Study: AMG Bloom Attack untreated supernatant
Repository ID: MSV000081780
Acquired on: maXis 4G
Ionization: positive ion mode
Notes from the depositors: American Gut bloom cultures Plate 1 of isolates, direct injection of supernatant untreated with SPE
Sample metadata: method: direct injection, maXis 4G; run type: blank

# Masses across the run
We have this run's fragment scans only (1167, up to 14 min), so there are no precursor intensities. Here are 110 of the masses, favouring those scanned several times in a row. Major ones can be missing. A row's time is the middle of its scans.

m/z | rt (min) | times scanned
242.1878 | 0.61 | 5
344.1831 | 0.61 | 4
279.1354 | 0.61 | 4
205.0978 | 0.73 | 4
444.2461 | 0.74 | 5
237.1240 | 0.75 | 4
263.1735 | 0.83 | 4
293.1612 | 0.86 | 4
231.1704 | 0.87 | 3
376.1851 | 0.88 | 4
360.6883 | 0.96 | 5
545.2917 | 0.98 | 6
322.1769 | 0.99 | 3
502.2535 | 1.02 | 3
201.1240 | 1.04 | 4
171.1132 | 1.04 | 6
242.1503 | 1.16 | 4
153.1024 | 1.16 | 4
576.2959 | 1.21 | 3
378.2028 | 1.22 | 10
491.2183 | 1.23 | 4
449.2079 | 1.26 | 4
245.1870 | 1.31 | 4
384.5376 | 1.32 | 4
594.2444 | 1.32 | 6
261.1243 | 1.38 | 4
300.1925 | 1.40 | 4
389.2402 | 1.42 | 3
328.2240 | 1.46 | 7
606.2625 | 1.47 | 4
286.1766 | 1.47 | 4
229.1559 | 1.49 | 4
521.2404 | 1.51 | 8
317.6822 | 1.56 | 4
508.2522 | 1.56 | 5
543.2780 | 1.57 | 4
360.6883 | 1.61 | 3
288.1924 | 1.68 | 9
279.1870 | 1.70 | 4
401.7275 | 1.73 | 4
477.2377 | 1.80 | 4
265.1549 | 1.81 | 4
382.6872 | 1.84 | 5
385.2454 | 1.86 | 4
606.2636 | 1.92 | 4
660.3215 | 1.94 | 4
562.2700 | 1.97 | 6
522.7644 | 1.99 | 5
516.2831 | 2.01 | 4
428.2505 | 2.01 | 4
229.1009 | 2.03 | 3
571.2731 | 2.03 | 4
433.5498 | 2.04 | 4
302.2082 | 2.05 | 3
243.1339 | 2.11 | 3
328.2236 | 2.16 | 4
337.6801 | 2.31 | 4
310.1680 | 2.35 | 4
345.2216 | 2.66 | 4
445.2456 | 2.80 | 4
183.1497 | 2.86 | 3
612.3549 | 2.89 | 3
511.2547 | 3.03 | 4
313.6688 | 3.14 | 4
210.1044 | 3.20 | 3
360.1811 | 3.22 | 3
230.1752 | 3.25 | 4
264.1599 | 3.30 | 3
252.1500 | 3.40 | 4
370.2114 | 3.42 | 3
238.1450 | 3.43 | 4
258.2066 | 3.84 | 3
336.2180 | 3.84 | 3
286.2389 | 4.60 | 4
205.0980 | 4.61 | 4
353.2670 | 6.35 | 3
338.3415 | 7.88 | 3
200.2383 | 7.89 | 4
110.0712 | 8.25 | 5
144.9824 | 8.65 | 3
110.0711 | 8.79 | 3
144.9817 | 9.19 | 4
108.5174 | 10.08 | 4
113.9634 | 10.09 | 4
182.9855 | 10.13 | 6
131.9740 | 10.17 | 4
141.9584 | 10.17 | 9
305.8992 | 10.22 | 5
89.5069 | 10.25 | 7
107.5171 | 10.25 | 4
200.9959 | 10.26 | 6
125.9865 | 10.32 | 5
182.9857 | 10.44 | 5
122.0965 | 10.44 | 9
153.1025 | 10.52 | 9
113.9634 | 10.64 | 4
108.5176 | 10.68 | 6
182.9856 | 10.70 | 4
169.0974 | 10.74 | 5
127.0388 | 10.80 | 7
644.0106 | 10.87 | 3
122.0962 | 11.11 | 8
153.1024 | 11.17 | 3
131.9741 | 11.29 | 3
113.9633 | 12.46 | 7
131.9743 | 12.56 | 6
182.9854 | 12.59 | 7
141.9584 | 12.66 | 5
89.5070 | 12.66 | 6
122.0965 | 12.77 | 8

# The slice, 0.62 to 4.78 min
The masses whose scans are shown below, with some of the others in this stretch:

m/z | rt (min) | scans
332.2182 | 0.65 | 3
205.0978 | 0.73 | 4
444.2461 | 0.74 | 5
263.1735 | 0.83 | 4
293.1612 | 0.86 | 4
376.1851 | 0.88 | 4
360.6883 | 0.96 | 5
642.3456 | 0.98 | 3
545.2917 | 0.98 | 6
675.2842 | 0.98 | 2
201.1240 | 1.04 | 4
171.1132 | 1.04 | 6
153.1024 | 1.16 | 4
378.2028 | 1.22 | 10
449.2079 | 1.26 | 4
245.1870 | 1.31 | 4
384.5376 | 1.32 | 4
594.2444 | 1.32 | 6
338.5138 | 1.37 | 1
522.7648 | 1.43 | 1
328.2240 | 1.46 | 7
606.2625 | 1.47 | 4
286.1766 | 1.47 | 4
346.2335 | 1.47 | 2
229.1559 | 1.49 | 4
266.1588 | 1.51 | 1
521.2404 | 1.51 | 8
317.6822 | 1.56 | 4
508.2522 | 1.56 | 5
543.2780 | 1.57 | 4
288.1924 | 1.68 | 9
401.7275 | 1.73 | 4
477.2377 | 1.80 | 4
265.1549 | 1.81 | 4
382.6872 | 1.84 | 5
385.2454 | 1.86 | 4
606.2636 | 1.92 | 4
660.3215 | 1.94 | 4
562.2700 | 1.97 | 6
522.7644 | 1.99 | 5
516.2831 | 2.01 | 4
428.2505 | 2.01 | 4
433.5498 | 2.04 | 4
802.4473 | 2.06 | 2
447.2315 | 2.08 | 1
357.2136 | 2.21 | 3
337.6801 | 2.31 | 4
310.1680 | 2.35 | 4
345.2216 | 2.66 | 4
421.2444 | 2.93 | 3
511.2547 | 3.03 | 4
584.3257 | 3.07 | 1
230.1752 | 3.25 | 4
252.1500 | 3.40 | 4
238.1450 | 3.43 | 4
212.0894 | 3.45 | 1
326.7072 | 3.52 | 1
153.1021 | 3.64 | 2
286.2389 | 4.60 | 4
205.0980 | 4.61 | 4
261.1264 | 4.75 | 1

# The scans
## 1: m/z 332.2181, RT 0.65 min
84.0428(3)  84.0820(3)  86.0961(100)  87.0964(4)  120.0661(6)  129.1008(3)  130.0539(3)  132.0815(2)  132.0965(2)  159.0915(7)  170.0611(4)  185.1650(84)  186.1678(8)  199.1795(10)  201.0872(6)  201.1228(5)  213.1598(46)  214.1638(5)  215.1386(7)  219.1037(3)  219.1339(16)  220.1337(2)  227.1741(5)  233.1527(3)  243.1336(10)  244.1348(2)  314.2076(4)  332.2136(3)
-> Tentatively Leu-Val-Thr, CC(C)CC(N)C(=O)NC(C(=O)NC(C(=O)O)C(C)O)C(C)C or a related isomer (C15H29N3O5, [M+H]+). Class: Polypeptides.
Possible structures for C15H29N3O5 [M+H]+ (probability):
- Leu-Val-Thr, CC(C)CC(N)C(=O)NC(C(=O)NC(C(=O)O)C(C)O)C(C)C 0.09
- Val-Leu-Thr, CC(C)CC(NC(=O)C(N)C(C)C)C(=O)NC(C(=O)O)C(C)O 0.05
- Ile-Val-Thr, CCC(C)C(N)C(=O)NC(C(=O)NC(C(=O)O)C(C)O)C(C)C 0.04
- something else 0.82
Peak formulas, by exact mass:
- m/z 86.0961 C5H12N+
- m/z 120.0661 C4H10NO3+
- m/z 159.0915 C10H11N2+
- m/z 185.1650 C10H21N2O+ (loss of C5H9NO4)
- m/z 199.1795 C11H23N2O+ (loss of C4H7NO4)
- m/z 201.0872 C8H13N2O4+ (loss of C7H17NO)
- m/z 201.1228 C9H17N2O3+ (loss of C6H13NO2)
- m/z 213.1598 C11H21N2O2+ (loss of C4H9NO3)
- m/z 215.1386 C10H19N2O3+ (loss of C5H11NO2)
- m/z 219.1339 C9H19N2O4+ (loss of C6H11NO)
- m/z 227.1741 C12H23N2O2+ (loss of C3H7NO3)
- m/z 243.1336 C11H19N2O4+ (loss of C4H11NO)
- m/z 314.2076 C15H28N3O4+ (loss of H2O)

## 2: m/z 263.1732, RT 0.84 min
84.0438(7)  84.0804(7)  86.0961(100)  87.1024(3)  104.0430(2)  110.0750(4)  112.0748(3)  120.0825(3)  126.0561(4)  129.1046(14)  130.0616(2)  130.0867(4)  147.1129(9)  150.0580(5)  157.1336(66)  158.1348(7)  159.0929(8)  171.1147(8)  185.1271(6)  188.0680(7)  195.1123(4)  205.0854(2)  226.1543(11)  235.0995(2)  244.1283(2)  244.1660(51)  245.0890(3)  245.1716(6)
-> By mass alone: 86.0961 C5H12N+, 84.0804 C5H10N+, 84.0438 C4H6NO+. Formula: undetermined. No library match.

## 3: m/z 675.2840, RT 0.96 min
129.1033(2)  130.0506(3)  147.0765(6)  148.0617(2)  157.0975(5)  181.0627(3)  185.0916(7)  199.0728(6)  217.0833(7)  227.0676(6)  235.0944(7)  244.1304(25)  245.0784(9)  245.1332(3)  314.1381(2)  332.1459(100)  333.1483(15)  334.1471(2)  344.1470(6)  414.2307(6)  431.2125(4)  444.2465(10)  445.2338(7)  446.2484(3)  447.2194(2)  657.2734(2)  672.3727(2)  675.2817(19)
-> Likely formula C27H42N6O14 ([M+H]+, ion C27H43N6O14+). Class: Polypeptides. A better scan would help confirm this.
Peak formulas, by exact mass:
- m/z 147.0765 C5H11N2O3+
- m/z 157.0975 C7H13N2O2+
- m/z 185.0916 C8H13N2O3+
- m/z 199.0728 C9H7N6+
- m/z 217.0833 C9H9N6O+
- m/z 227.0676 C10H7N6O+
- m/z 235.0944 C9H11N6O2+
- m/z 245.0784 C10H9N6O2+
- m/z 332.1459 C13H22N3O7+
- m/z 675.2817 C27H43N6O14+ (precursor)

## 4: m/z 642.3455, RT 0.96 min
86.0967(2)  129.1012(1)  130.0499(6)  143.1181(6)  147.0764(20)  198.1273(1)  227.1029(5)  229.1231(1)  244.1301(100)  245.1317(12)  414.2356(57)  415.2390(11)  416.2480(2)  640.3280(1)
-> Likely formula C28H47N7O10 ([M+H]+, ion C28H48N7O10+).
Peak formulas, by exact mass:
- m/z 130.0499 C5H8NO3+
- m/z 143.1181 C7H15N2O+
- m/z 147.0764 C5H11N2O3+

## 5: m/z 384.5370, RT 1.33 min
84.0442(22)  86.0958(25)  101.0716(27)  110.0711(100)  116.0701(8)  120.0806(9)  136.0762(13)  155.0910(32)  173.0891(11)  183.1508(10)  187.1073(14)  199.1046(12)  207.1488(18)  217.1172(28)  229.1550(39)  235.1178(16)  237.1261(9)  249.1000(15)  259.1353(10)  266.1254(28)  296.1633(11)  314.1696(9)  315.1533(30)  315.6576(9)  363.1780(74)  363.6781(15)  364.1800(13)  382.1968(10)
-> By mass alone: 136.0762 C8H10NO+, 120.0806 C8H10N+, 116.0701 C5H10NO2+, 101.0716 C4H9N2O+, 86.0958 C5H12N+, 84.0442 C4H6NO+. Formula: undetermined. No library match.

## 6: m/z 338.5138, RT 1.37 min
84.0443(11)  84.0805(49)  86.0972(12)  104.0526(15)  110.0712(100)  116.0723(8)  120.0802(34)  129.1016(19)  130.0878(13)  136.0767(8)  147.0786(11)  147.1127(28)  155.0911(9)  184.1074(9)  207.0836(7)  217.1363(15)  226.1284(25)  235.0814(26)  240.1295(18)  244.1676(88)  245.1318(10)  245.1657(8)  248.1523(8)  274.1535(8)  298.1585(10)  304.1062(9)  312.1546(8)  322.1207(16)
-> By mass alone: 120.0802 C8H10N+, 86.0972 C5H12N+, 84.0805 C5H10N+, 84.0443 C4H6NO+. Formula: undetermined. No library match.

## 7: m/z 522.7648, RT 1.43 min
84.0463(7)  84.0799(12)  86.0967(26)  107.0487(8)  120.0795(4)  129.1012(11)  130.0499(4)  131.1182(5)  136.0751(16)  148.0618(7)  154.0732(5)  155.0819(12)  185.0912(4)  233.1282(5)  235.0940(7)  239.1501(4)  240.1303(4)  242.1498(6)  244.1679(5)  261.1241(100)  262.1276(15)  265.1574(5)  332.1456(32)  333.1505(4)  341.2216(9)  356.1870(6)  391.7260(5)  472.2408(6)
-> By mass alone: 86.0967 C5H12N+, 84.0799 C5H10N+. Formula: undetermined. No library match.

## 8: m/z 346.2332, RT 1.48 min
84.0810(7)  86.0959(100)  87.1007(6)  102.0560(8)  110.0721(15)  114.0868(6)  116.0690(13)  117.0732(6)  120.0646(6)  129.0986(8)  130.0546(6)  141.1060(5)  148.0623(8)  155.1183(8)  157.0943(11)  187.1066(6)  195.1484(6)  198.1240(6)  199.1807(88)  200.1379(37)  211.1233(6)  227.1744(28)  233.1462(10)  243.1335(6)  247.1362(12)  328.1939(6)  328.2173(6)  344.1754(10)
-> Likely formula C16H31N3O5 ([M+H]+, ion C16H32N3O5+). A better scan would help confirm this.
Peak formulas, by exact mass:
- m/z 84.0810 C5H10N+
- m/z 86.0959 C5H12N+
- m/z 110.0721 C5H8N3+
- m/z 120.0646 C4H10NO3+
- m/z 155.1183 C8H15N2O+ (loss of C8H17NO4)
- m/z 187.1066 C8H15N2O3+ (loss of C8H17NO2)
- m/z 195.1484 C11H19N2O+ (loss of C5H13NO4)
- m/z 198.1240 C9H16N3O2+ (loss of C7H16O3)
- m/z 199.1807 C11H23N2O+ (loss of C5H9NO4)
- m/z 200.1379 C9H18N3O2+ (loss of C7H14O3)
- m/z 227.1744 C12H23N2O2+ (loss of C4H9NO3)
- m/z 243.1335 C11H19N2O4+ (loss of C5H13NO)

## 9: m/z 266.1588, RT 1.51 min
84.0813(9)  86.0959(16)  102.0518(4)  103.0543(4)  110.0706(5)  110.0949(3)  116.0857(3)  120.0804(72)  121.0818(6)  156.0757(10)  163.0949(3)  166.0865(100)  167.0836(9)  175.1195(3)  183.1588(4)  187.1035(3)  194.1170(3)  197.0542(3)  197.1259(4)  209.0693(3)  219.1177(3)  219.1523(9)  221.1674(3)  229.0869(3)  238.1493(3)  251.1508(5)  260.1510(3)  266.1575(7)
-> [M+H]+ of C14H20N2O3; probably Phenylalanylvaline, CC(C)C(NC(=O)C(N)Cc1ccccc1)C(=O)O or a near isomer. The selected precursor is its M+1 isotope peak.

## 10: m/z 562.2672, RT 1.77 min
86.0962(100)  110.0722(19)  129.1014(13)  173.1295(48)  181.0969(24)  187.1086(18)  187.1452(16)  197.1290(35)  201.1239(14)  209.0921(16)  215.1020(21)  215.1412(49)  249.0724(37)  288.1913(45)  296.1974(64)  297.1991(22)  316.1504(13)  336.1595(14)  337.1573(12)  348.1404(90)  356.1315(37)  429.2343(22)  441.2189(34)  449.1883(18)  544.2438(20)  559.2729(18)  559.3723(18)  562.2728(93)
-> By mass alone: 86.0962 C5H12N+. Formula: undetermined. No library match.

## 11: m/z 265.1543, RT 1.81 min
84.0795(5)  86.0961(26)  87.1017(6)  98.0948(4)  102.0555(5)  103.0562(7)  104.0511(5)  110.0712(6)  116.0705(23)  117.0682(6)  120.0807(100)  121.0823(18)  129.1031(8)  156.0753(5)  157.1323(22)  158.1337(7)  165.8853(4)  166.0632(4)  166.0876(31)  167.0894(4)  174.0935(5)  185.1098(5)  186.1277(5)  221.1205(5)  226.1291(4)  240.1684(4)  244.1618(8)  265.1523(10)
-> Likely formula C14H20N2O3 ([M+H]+, ion C14H21N2O3+). A better scan would help confirm this.
Peak formulas, by exact mass:
- m/z 86.0961 C5H12N+ (loss of C9H9NO3)
- m/z 102.0555 C4H8NO2+ (loss of C10H13NO)
- m/z 116.0705 C5H10NO2+ (loss of C9H11NO)
- m/z 120.0807 C8H10N+ (loss of C6H11NO3)
- m/z 129.1031 C6H13N2O+ (loss of C8H8O2)
- m/z 157.1323 C8H17N2O+ (loss of C6H4O2)
- m/z 186.1277 C13H16N+ (loss of CH5NO3)
- m/z 265.1523 C14H21N2O3+ (precursor)

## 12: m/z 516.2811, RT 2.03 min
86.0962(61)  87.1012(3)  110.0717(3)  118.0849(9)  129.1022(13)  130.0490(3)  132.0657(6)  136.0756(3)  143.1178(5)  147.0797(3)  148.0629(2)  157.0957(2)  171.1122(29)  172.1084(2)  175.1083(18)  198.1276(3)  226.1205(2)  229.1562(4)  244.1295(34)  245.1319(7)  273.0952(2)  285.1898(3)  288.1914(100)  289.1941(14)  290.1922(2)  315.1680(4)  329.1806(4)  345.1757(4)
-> By mass alone: 132.0657 C5H10NO3+, 86.0962 C5H12N+. Formula: undetermined. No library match.

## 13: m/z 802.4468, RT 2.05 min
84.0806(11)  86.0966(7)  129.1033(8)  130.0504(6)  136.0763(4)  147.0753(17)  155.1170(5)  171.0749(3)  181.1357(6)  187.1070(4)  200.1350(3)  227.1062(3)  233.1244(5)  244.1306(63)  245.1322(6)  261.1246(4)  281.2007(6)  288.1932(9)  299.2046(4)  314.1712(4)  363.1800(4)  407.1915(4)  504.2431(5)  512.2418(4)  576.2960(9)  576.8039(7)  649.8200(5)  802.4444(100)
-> Likely formula C38H59N9O10 ([M+H]+, ion C38H60N9O10+).
Possible structures for C38H59N9O10 [M+H]+ (probability):
- CC(NC(=O)C(N)CCCCN)C(=O)NC(C(=O)N1CCCC1C(=O)NC(Cc1ccc(O)cc1)C(=O)N1CCCC1C(=O)NC(CCC(N)=O)C(=O)O)C(C)C 0.55
- something else 0.45
Peak formulas, by exact mass:
- m/z 84.0806 C5H10N+
- m/z 86.0966 C5H12N+
- m/z 130.0504 C5H8NO3+
- m/z 136.0763 C8H10NO+
- m/z 155.1170 C8H15N2O+
- m/z 187.1070 C8H15N2O3+
- m/z 227.1062 C15H15O2+
- m/z 244.1306 C11H14N7+
- m/z 281.2007 C19H25N2+
- m/z 299.2046 C9H27N6O5+
- m/z 802.4444 C38H60N9O10+ (precursor)

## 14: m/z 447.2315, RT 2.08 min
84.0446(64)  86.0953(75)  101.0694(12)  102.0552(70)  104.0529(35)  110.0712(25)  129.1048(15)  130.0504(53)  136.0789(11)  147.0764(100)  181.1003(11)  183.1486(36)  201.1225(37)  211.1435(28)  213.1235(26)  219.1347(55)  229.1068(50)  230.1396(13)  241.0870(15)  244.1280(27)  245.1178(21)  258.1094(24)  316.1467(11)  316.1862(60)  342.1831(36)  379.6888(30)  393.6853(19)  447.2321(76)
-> By mass alone: 130.0504 C5H8NO3+, 102.0552 C4H8NO2+, 84.0446 C4H6NO+. Formula: undetermined. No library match.

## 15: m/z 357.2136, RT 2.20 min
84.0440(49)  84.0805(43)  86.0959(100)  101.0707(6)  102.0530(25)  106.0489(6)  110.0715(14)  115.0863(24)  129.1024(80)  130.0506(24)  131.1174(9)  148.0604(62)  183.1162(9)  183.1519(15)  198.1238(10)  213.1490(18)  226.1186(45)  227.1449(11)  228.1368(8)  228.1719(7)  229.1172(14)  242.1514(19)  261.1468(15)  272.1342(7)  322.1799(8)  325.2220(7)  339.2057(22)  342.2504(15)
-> Likely formula C16H28N4O5 ([M+H]+, ion C16H29N4O5+).
Peak formulas, by exact mass:
- m/z 84.0440 C4H6NO+
- m/z 84.0805 C5H10N+
- m/z 86.0959 C5H12N+
- m/z 101.0707 C4H9N2O+
- m/z 106.0489 C3H8NO3+
- m/z 110.0715 C5H8N3+
- m/z 115.0863 C5H11N2O+
- m/z 129.1024 C6H13N2O+
- m/z 130.0506 C5H8NO3+
- m/z 131.1174 C6H15N2O+
- m/z 148.0604 C5H10NO4+
- m/z 183.1162 C14H15+
- m/z 198.1238 C9H16N3O2+ (loss of C7H13NO3)
- m/z 213.1490 C12H21O3+ (loss of C4H8N4O2)
- m/z 226.1186 C10H16N3O3+ (loss of C6H13NO2)
- m/z 229.1172 C10H17N2O4+ (loss of C6H12N2O)
- m/z 261.1468 C14H19N3O2+•

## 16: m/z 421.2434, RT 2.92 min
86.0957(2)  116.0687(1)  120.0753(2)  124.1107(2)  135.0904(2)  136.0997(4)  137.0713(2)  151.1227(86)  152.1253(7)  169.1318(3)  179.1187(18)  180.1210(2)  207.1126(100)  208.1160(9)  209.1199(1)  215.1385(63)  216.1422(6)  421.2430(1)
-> Likely formula C21H32N4O5 ([M+H]+, ion C21H33N4O5+). Class: Carboxylic acids and derivatives.
Peak formulas, by exact mass:
- m/z 151.1227 C9H15N2+
- m/z 179.1187 C10H15N2O+
- m/z 207.1126 C11H15N2O2+
- m/z 215.1385 C10H19N2O3+
- m/z 421.2430 C21H33N4O5+ (precursor)

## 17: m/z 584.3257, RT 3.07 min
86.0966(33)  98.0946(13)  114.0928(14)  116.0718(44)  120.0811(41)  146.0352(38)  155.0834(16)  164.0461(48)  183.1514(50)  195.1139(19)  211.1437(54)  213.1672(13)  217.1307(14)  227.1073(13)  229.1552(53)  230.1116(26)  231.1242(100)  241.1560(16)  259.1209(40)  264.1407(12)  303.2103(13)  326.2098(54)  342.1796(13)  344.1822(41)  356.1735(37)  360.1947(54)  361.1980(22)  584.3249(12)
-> By mass alone: 120.0811 C8H10N+, 86.0966 C5H12N+. Formula: undetermined. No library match.

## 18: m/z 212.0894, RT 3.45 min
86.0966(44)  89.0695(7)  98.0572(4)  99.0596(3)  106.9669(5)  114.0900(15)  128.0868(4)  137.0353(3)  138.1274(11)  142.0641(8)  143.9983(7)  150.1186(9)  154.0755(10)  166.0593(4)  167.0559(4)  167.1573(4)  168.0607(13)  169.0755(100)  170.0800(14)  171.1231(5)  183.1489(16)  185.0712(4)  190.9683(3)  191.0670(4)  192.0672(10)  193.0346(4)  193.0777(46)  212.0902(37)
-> By mass alone: 86.0966 C5H12N+. Formula: undetermined. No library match.

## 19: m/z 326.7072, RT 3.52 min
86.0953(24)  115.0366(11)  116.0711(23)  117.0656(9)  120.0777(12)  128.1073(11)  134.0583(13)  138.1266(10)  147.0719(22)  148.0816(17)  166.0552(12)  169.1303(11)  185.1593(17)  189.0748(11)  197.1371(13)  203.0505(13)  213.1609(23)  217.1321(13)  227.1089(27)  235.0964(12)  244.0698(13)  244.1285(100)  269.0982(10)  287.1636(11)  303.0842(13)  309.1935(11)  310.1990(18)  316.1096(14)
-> By mass alone: 117.0656 C4H9N2O2+, 116.0711 C5H10NO2+. Formula: undetermined. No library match.

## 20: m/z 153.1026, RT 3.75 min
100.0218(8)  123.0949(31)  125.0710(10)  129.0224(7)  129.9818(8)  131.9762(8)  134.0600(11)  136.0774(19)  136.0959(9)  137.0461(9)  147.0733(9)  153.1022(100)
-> Tentative composition C8H13N2O+.

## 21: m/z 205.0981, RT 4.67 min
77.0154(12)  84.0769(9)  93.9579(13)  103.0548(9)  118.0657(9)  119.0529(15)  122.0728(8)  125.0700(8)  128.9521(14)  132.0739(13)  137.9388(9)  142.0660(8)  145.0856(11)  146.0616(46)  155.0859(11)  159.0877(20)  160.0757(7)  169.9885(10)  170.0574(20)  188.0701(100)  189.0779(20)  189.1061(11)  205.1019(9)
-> Likely formula C11H12N2O2 ([M+H]+, ion C11H13N2O2+). Much of the strong signal is not assigned to this ion.

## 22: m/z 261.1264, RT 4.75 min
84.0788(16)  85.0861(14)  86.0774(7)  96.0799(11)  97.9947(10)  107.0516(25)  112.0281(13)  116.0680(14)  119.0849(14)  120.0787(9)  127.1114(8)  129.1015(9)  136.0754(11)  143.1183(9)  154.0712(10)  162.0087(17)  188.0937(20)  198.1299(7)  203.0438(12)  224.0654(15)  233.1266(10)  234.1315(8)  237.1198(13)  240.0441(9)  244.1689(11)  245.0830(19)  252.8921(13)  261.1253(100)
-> By mass alone: 143.1183 C7H15N2O+. Formula: undetermined. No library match.

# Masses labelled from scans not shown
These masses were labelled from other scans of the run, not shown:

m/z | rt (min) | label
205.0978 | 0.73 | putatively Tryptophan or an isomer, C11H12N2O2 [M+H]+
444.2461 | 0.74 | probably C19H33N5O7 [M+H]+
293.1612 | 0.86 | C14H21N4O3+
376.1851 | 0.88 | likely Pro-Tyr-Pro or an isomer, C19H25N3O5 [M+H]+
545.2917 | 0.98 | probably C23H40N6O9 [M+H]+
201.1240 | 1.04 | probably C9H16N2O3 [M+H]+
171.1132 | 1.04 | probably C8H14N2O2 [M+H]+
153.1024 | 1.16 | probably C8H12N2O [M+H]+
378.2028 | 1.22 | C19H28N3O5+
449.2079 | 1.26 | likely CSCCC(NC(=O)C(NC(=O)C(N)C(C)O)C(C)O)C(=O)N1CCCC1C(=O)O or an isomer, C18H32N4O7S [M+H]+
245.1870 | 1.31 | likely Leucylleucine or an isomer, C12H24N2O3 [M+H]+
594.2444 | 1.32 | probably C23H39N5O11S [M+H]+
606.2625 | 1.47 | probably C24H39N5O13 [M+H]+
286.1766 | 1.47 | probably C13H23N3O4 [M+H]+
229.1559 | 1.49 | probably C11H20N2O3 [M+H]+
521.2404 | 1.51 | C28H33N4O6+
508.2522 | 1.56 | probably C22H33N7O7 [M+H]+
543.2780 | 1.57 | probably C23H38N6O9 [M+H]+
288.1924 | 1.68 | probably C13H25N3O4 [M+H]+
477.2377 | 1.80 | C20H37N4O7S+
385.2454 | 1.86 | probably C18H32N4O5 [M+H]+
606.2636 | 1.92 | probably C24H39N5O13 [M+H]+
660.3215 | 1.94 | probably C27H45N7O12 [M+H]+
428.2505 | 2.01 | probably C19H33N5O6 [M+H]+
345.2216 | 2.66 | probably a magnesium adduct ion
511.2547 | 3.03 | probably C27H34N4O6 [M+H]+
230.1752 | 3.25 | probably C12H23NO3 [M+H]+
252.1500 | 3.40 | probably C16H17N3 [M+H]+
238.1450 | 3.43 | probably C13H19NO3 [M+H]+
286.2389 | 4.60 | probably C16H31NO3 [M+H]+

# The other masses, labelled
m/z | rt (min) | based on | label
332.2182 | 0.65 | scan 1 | tentatively Leu-Val-Thr or an isomer, C15H29N3O5 [M+H]+
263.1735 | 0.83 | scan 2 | not assigned
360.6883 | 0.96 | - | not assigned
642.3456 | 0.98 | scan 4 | probably C28H47N7O10 [M+H]+
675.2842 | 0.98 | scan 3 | probably C27H42N6O14 [M+H]+
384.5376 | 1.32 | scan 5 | not assigned
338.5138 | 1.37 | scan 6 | not assigned
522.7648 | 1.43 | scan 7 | not assigned
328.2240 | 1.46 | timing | probably [M+H-H2O]+ of the molecule that gives 346.2335 (C16H31N3O5)
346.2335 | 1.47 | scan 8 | probably C16H31N3O5 [M+H]+
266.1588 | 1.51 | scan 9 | perhaps an isotope peak of C14H21N2O3+
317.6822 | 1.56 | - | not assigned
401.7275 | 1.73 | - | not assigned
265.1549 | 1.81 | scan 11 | probably C14H20N2O3 [M+H]+
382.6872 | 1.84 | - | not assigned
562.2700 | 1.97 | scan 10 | not assigned
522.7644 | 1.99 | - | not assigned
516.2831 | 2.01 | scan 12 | not assigned
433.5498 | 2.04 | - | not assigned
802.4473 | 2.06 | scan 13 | probably C38H59N9O10 [M+H]+
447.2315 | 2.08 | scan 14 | not assigned
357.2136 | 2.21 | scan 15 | probably C16H28N4O5 [M+H]+
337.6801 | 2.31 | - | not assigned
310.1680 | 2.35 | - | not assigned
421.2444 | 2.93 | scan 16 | probably C21H32N4O5 [M+H]+
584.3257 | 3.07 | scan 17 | not assigned
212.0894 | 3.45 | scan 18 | not assigned
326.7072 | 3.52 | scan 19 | not assigned
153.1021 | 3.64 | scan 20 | tentatively C8H13N2O+
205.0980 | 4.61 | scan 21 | probably C11H12N2O2 [M+H]+ (the spectrum may be mixed)
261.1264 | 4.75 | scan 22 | not assigned

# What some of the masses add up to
- At 1.47 min, 2 masses probably come from one molecule, C16H31N3O5: 346.2335 [M+H]+ and 328.2240 [M+H-H2O]+.